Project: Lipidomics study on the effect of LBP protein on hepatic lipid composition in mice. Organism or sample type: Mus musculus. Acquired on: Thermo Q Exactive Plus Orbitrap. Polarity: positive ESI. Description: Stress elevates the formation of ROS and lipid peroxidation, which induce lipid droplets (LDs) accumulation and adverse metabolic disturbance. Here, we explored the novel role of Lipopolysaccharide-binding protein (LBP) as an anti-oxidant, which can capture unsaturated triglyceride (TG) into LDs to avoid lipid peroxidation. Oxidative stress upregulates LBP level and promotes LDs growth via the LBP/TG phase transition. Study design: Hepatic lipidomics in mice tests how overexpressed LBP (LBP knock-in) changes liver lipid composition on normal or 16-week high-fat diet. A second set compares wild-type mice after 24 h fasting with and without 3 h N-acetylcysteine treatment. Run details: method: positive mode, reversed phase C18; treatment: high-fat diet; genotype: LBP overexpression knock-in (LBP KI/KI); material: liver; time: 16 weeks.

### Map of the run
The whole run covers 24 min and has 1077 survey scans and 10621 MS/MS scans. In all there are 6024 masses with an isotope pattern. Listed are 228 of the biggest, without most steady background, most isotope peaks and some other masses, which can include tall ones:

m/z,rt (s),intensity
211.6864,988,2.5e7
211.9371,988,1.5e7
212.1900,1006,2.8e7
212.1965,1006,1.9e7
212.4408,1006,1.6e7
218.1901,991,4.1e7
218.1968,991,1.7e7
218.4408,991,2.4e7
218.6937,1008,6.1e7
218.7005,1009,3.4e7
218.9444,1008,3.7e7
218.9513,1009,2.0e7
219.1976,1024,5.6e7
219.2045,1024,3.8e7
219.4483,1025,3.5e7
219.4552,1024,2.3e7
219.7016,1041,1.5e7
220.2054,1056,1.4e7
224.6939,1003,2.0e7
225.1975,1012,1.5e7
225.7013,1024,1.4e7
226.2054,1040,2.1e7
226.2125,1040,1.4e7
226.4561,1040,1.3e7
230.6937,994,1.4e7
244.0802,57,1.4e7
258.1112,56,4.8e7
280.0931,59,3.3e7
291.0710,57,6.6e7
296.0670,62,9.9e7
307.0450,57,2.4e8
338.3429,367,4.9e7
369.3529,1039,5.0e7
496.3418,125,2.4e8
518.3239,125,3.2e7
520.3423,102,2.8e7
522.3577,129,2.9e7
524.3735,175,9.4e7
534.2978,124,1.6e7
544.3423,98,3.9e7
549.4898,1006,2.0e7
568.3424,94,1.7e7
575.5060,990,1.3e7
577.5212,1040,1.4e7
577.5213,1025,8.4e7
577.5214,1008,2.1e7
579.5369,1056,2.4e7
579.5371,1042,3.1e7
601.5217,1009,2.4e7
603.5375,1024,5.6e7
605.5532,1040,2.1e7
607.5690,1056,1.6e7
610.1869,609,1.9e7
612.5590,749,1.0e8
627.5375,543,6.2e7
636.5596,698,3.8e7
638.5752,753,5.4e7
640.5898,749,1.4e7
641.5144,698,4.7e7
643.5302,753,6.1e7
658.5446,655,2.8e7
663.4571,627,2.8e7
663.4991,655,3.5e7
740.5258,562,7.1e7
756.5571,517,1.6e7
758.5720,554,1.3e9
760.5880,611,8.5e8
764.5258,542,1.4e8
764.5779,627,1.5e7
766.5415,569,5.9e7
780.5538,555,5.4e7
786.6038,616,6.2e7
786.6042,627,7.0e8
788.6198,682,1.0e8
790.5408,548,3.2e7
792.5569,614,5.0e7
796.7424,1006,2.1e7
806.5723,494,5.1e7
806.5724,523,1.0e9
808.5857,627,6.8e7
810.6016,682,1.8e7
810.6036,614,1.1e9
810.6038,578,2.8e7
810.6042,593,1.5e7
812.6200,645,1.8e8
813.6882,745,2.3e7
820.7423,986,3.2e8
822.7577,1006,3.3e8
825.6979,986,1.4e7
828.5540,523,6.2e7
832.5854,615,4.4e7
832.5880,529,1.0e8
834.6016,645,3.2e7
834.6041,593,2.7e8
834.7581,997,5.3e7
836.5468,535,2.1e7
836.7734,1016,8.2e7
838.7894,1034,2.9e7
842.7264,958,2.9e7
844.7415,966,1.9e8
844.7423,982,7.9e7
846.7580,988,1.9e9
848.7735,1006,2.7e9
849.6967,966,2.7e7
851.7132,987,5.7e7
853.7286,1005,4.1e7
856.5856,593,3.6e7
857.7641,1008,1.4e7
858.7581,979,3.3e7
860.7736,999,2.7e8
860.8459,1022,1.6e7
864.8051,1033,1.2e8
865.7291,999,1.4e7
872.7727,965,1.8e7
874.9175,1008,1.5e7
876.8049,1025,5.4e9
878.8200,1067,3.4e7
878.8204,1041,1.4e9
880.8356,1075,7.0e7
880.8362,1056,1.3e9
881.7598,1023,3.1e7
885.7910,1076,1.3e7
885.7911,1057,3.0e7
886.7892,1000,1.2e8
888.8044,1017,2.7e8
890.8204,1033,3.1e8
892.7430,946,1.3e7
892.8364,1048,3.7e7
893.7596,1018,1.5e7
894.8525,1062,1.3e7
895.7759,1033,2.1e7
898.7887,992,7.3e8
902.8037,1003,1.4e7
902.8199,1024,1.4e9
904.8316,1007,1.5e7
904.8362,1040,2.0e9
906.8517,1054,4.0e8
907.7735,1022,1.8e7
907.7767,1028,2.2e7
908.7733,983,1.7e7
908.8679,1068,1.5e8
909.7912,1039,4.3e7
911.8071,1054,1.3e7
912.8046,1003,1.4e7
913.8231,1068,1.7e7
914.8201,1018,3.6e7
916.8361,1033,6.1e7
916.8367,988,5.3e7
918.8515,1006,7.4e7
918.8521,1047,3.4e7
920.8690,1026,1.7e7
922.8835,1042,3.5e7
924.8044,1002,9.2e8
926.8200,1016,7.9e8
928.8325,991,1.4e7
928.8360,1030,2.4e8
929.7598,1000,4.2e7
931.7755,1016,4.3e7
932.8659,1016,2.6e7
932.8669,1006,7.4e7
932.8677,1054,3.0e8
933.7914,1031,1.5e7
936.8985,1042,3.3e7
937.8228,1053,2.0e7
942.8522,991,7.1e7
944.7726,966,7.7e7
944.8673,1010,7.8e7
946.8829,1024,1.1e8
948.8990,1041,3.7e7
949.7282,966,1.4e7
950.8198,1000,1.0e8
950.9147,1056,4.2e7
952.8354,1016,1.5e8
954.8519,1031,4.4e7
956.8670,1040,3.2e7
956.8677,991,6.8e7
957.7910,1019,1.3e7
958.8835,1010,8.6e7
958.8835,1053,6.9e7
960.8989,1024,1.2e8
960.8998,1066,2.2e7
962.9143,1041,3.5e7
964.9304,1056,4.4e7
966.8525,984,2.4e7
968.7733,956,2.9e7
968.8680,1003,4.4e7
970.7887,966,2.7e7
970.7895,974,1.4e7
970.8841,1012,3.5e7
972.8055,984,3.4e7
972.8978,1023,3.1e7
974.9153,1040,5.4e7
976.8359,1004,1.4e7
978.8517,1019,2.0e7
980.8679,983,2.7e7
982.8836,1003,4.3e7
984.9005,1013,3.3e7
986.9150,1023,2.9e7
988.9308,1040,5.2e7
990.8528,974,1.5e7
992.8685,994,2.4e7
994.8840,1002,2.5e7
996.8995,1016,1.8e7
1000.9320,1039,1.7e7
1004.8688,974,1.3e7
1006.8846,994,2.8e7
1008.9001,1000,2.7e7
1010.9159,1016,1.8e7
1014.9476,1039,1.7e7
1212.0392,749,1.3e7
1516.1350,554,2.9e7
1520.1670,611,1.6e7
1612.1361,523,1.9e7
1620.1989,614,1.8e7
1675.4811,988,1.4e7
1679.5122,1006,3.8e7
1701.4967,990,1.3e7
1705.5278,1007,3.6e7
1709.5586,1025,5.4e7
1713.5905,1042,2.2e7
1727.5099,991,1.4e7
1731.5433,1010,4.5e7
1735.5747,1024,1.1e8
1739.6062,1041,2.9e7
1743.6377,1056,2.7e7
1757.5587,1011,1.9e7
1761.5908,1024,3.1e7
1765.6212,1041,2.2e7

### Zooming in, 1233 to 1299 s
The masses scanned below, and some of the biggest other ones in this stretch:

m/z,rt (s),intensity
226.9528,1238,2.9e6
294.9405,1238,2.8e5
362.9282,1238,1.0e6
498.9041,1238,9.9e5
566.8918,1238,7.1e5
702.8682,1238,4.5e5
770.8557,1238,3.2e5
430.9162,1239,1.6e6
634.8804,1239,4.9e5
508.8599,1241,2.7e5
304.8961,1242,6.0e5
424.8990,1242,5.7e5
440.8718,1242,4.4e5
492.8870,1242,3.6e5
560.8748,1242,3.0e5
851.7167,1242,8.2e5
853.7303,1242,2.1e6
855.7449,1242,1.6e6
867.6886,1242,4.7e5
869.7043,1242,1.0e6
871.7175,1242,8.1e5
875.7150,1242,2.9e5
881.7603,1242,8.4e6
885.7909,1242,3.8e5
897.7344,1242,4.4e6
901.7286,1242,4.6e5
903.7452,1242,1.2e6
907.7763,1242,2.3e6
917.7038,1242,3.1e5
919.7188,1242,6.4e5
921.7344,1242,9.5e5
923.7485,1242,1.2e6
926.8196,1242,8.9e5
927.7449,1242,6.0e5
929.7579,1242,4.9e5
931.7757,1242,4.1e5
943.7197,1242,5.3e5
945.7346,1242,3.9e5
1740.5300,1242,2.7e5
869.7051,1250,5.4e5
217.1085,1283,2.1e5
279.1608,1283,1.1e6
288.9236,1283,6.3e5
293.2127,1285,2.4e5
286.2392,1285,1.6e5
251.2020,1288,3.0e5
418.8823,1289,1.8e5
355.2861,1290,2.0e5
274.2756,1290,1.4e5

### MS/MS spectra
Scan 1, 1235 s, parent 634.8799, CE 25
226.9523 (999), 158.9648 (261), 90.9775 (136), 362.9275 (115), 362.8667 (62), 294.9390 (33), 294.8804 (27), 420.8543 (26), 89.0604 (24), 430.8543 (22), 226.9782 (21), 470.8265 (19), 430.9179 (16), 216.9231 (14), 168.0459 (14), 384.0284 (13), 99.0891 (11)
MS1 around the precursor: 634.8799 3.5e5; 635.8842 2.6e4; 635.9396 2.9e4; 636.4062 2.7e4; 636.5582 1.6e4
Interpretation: Reads as salt cluster ion. (p = 0.80)

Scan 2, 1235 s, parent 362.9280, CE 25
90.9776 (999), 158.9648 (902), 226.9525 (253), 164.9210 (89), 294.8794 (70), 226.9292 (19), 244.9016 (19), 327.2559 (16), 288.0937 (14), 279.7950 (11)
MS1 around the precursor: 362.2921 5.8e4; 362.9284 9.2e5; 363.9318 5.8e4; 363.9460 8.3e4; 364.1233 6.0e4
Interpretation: Reads as salt cluster ion. (p = 0.94)

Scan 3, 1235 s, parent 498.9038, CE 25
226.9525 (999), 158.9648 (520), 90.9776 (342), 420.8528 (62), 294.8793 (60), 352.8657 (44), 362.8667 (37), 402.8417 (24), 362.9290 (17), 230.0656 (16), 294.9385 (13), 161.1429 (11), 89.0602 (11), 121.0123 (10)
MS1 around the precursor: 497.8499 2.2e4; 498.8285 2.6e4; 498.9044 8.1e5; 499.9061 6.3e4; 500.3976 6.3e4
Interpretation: Reads as salt cluster ion. (p = 0.96)

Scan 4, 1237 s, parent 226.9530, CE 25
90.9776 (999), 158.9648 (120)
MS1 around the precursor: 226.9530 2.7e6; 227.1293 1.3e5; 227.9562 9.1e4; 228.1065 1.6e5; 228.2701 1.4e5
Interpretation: Reads as salt cluster ion. (p = 0.97)

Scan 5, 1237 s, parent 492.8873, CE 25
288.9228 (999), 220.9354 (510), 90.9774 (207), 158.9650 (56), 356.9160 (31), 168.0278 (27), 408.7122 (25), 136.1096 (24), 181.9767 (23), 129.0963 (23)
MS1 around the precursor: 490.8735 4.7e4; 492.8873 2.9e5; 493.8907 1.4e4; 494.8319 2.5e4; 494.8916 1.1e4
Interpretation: Reads as inorganic or metal-containing ion. (p = 0.80)

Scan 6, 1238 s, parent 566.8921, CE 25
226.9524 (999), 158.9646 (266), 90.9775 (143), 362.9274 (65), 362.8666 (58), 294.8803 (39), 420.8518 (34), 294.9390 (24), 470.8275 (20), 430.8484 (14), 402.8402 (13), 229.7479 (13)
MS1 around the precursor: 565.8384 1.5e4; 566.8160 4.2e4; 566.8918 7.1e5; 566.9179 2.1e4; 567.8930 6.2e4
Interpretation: Reads as salt cluster ion. (p = 0.80)

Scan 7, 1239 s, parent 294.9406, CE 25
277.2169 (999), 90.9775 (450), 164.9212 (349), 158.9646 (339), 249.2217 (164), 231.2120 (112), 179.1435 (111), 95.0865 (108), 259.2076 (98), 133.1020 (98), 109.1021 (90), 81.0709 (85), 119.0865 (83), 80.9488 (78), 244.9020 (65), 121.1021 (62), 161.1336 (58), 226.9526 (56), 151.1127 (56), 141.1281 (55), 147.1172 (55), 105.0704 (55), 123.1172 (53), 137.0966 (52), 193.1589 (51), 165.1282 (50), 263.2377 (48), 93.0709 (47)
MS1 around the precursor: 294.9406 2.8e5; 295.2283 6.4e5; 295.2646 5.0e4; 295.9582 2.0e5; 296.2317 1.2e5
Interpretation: Low-mass fragments fit 81.0709 C6H9+. The spectrum may be mixed.

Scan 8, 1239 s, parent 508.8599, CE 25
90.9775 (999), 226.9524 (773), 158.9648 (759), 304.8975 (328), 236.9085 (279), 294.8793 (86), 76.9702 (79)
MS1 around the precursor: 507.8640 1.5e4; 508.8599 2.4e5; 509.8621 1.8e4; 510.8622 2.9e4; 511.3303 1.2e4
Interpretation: Reads as inorganic or metal-containing ion. (p = 0.80)

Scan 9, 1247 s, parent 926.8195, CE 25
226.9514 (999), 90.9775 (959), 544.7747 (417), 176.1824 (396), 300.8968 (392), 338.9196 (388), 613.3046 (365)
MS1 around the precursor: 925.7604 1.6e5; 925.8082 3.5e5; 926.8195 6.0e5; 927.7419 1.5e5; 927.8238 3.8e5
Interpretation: Tentative composition C59H108NO6+. Much of the strong signal is not assigned to this ion.

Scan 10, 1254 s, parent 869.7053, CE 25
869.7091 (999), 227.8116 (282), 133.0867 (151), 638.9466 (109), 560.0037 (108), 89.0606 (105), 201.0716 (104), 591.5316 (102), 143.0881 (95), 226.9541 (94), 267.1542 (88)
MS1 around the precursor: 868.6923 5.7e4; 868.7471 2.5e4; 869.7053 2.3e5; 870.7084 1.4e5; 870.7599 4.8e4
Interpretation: The ion is C53H98KO6+. Another ion of the same compound would help confirm this.

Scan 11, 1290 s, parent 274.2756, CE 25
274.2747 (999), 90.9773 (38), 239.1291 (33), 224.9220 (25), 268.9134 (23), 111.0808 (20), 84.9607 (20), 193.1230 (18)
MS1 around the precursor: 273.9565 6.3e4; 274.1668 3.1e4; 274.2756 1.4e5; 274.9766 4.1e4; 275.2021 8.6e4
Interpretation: Tentative composition C16H36NO2+. The spectrum may be mixed.

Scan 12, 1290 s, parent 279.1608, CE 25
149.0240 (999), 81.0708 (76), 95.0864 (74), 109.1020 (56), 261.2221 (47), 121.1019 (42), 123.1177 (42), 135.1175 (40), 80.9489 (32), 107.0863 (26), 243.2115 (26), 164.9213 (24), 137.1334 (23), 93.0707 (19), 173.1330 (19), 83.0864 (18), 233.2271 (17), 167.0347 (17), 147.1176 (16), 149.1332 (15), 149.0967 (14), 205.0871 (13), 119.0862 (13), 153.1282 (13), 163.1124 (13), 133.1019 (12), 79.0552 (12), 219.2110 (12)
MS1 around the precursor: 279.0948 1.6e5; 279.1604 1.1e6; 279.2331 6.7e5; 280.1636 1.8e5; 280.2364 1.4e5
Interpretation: C16H23O4+; most likely C16H22O4 as [M+H]+. No structure assigned. (p = 1.00). Likely class: Benzene and substituted derivatives.
Assigned peaks:
  81.0708: C6H9+
  95.0864: C7H11+
  109.1020: C8H13+
  123.1177: C9H15+
  135.1175: C10H15+
  149.0240: C8H5O3+

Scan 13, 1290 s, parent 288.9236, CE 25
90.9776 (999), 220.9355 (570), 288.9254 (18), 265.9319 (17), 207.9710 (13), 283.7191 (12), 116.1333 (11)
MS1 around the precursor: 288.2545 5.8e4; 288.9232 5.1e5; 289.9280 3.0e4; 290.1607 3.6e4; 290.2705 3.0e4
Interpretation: Reads as inorganic or metal-containing ion. (p = 0.65)

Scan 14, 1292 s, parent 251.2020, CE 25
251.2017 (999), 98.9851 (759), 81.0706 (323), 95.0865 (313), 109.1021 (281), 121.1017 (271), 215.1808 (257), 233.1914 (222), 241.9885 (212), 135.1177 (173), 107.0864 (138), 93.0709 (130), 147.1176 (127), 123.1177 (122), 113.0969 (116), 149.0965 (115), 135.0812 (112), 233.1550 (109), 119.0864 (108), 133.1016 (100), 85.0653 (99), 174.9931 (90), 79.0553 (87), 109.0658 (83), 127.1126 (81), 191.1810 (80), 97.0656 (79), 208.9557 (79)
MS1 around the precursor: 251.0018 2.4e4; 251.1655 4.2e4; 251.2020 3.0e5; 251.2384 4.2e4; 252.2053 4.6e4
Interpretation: The ion is C16H27O2+. (p = 1.00).
Assigned peaks:
  79.0553: C6H7+
  81.0706: C6H9+
  85.0653: C5H9O+
  93.0709: C7H9+
  95.0865: C7H11+
  97.0656: C6H9O+
  107.0864: C8H11+
  109.0658: C7H9O+
  109.1021: C8H13+
  113.0969: C7H13O+
  119.0864: C9H11+
  123.1177: C9H15+
  127.1126: C8H15O+
  133.1016: C10H13+
  135.0812: C9H11O+
  135.1177: C10H15+
  147.1176: C11H15+
  149.0965: C10H13O+
  191.1810: C14H23+ (loss of C2H4O2)
  215.1808: C16H23+ (loss of 2 H2O)
  233.1914: C16H25O+ (loss of H2O)
  251.2017: C16H27O2+ (precursor)

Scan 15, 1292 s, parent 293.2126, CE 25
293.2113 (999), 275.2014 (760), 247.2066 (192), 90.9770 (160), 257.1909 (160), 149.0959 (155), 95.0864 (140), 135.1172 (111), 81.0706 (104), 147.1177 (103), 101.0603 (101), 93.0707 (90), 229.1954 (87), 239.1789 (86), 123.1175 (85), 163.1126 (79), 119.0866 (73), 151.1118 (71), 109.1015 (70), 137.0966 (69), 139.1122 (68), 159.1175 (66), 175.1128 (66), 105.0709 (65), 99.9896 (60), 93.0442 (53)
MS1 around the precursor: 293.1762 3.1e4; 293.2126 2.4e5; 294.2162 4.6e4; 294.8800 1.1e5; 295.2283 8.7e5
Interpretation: Low-mass fragments fit 147.1177 C11H15+, 123.1175 C9H15+, 119.0866 C9H11+, 109.1015 C8H13+, 105.0709 C8H9+, 101.0603 C5H9O2+, 95.0864 C7H11+, 93.0707 C7H9+, 81.0706 C6H9+.

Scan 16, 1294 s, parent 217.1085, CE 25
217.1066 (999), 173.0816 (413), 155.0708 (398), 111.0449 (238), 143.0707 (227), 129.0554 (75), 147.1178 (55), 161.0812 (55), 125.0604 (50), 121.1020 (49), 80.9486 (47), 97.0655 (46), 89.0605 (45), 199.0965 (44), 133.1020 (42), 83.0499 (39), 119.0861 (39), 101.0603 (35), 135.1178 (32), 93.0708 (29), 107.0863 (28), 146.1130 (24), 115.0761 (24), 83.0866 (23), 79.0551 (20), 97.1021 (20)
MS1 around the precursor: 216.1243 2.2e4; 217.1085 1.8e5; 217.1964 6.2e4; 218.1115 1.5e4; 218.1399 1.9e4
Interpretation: Low-mass fragments fit 147.1178 C11H15+, 129.0554 C6H9O3+, 125.0604 C7H9O2+, 115.0761 C6H11O2+, 111.0449 C6H7O2+, 107.0863 C8H11+, 101.0603 C5H9O2+, 97.0655 C6H9O+, 93.0708 C7H9+, 89.0605 C4H9O2+, 83.0866 C6H11+, 83.0499 C5H7O+.

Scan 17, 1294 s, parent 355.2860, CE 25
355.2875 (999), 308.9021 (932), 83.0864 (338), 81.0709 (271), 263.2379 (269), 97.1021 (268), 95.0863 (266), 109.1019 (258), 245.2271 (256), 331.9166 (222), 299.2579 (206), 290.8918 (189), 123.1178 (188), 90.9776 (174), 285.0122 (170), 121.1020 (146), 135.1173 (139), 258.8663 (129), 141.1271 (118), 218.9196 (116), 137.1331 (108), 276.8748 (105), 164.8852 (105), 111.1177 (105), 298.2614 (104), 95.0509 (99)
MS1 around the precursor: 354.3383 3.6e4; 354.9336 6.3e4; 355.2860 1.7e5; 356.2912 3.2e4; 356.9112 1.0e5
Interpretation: Tentative composition C21H39O4+. Another ion of the same compound would help confirm this.

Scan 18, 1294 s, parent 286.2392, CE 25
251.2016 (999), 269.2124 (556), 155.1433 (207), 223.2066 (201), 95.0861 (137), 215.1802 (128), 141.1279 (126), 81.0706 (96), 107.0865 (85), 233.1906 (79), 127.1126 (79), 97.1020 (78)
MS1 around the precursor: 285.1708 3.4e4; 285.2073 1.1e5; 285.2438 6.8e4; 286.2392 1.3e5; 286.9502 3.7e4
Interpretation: C16H32NO3+; most likely C16H28O3 as [M+NH4]+. No structure assigned. (p = 0.85).
Assigned peaks:
  81.0706: C6H9+
  95.0861: C7H11+
  97.1020: C7H13+
  107.0865: C8H11+
  127.1126: C8H15O+
  141.1279: C9H17O+
  155.1433: C10H19O+
  223.2066: C15H27O+ (loss of CH5NO2)
  269.2124: C16H29O3+ (loss of NH3)

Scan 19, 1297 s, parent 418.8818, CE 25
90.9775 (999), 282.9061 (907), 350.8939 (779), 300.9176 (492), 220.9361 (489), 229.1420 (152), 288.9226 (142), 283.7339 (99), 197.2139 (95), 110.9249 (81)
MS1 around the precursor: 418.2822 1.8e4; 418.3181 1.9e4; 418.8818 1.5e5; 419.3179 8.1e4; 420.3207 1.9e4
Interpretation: Reads as inorganic or metal-containing ion. (p = 0.80)

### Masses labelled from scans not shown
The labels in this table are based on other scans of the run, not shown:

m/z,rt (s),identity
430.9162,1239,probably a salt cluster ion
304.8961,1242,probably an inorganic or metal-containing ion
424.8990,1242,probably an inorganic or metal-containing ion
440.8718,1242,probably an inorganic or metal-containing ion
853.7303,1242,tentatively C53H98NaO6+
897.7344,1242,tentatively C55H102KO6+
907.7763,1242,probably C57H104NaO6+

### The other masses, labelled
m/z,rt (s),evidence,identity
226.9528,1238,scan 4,probably a salt cluster ion
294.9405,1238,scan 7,unknown
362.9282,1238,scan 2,probably a salt cluster ion
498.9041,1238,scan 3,probably a salt cluster ion
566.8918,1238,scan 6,probably a salt cluster ion
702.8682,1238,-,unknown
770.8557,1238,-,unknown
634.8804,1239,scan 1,probably a salt cluster ion
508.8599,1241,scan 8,probably an inorganic or metal-containing ion
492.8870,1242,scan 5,probably an inorganic or metal-containing ion
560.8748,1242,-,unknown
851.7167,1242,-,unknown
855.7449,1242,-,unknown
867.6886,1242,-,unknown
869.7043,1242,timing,probably [M+K]+ of the molecule that gives 853.7303 (tentatively C53H98O6)
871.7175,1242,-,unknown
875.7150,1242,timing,probably [M+2Na-H]+ of the molecule that gives 853.7303 (tentatively C53H98O6)
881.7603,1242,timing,probably [M+Na]+ of the molecule that gives 897.7344 (tentatively C55H102O6)
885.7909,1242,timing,probably [M+H]+ of the molecule that gives 907.7763 (C57H104O6)
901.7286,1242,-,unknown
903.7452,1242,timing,probably [M+2Na-H]+ of the molecule that gives 897.7344 (tentatively C55H102O6)
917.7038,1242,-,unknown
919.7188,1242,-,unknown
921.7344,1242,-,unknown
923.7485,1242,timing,probably [M+K]+ of the molecule that gives 907.7763 (C57H104O6)
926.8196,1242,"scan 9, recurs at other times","tentatively C59H108NO6+ (the spectrum may be mixed) (perhaps background, or a peak's tail)"
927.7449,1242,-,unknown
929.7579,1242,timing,probably [M+2Na-H]+ of the molecule that gives 907.7763 (C57H104O6)
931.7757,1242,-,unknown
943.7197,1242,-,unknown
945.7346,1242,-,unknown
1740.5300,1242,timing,probably [2M+Na]+ of the molecule that gives 897.7344 (tentatively C55H102O6)
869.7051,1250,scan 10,probably C53H98KO6+
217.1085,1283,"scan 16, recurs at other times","unknown (perhaps background, or a peak's tail)"
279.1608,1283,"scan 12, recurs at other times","probably C16H22O4 [M+H]+ (perhaps background, or a peak's tail)"
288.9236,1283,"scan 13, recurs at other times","probably an inorganic or metal-containing ion (perhaps background, or a peak's tail)"
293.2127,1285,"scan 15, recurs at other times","unknown (perhaps background, or a peak's tail)"
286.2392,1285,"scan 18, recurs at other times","probably C16H28O3 [M+NH4]+ (perhaps background, or a peak's tail)"
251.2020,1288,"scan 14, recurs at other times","C16H27O2+ (perhaps background, or a peak's tail)"
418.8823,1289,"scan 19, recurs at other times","probably an inorganic or metal-containing ion (perhaps background, or a peak's tail)"
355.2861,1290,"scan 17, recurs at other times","tentatively C21H39O4+ (perhaps background, or a peak's tail)"
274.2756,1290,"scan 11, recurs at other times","tentatively C16H36NO2+ (the spectrum may be mixed) (perhaps background, or a peak's tail)"

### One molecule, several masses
- At 1242 s, 4 masses probably come from one molecule, C55H102O6: 897.7344 [M+K]+, 881.7603 [M+Na]+, 903.7452 [M+2Na-H]+ and 1740.5300 [2M+Na]+.
- At 1242 s, 4 masses probably come from one molecule, C57H104O6: 907.7763 [M+Na]+, 885.7909 [M+H]+, 923.7485 [M+K]+ and 929.7579 [M+2Na-H]+.
- At 1242 s, 3 masses probably come from one molecule, C53H98O6: 853.7303 [M+Na]+, 869.7043 [M+K]+ and 875.7150 [M+2Na-H]+.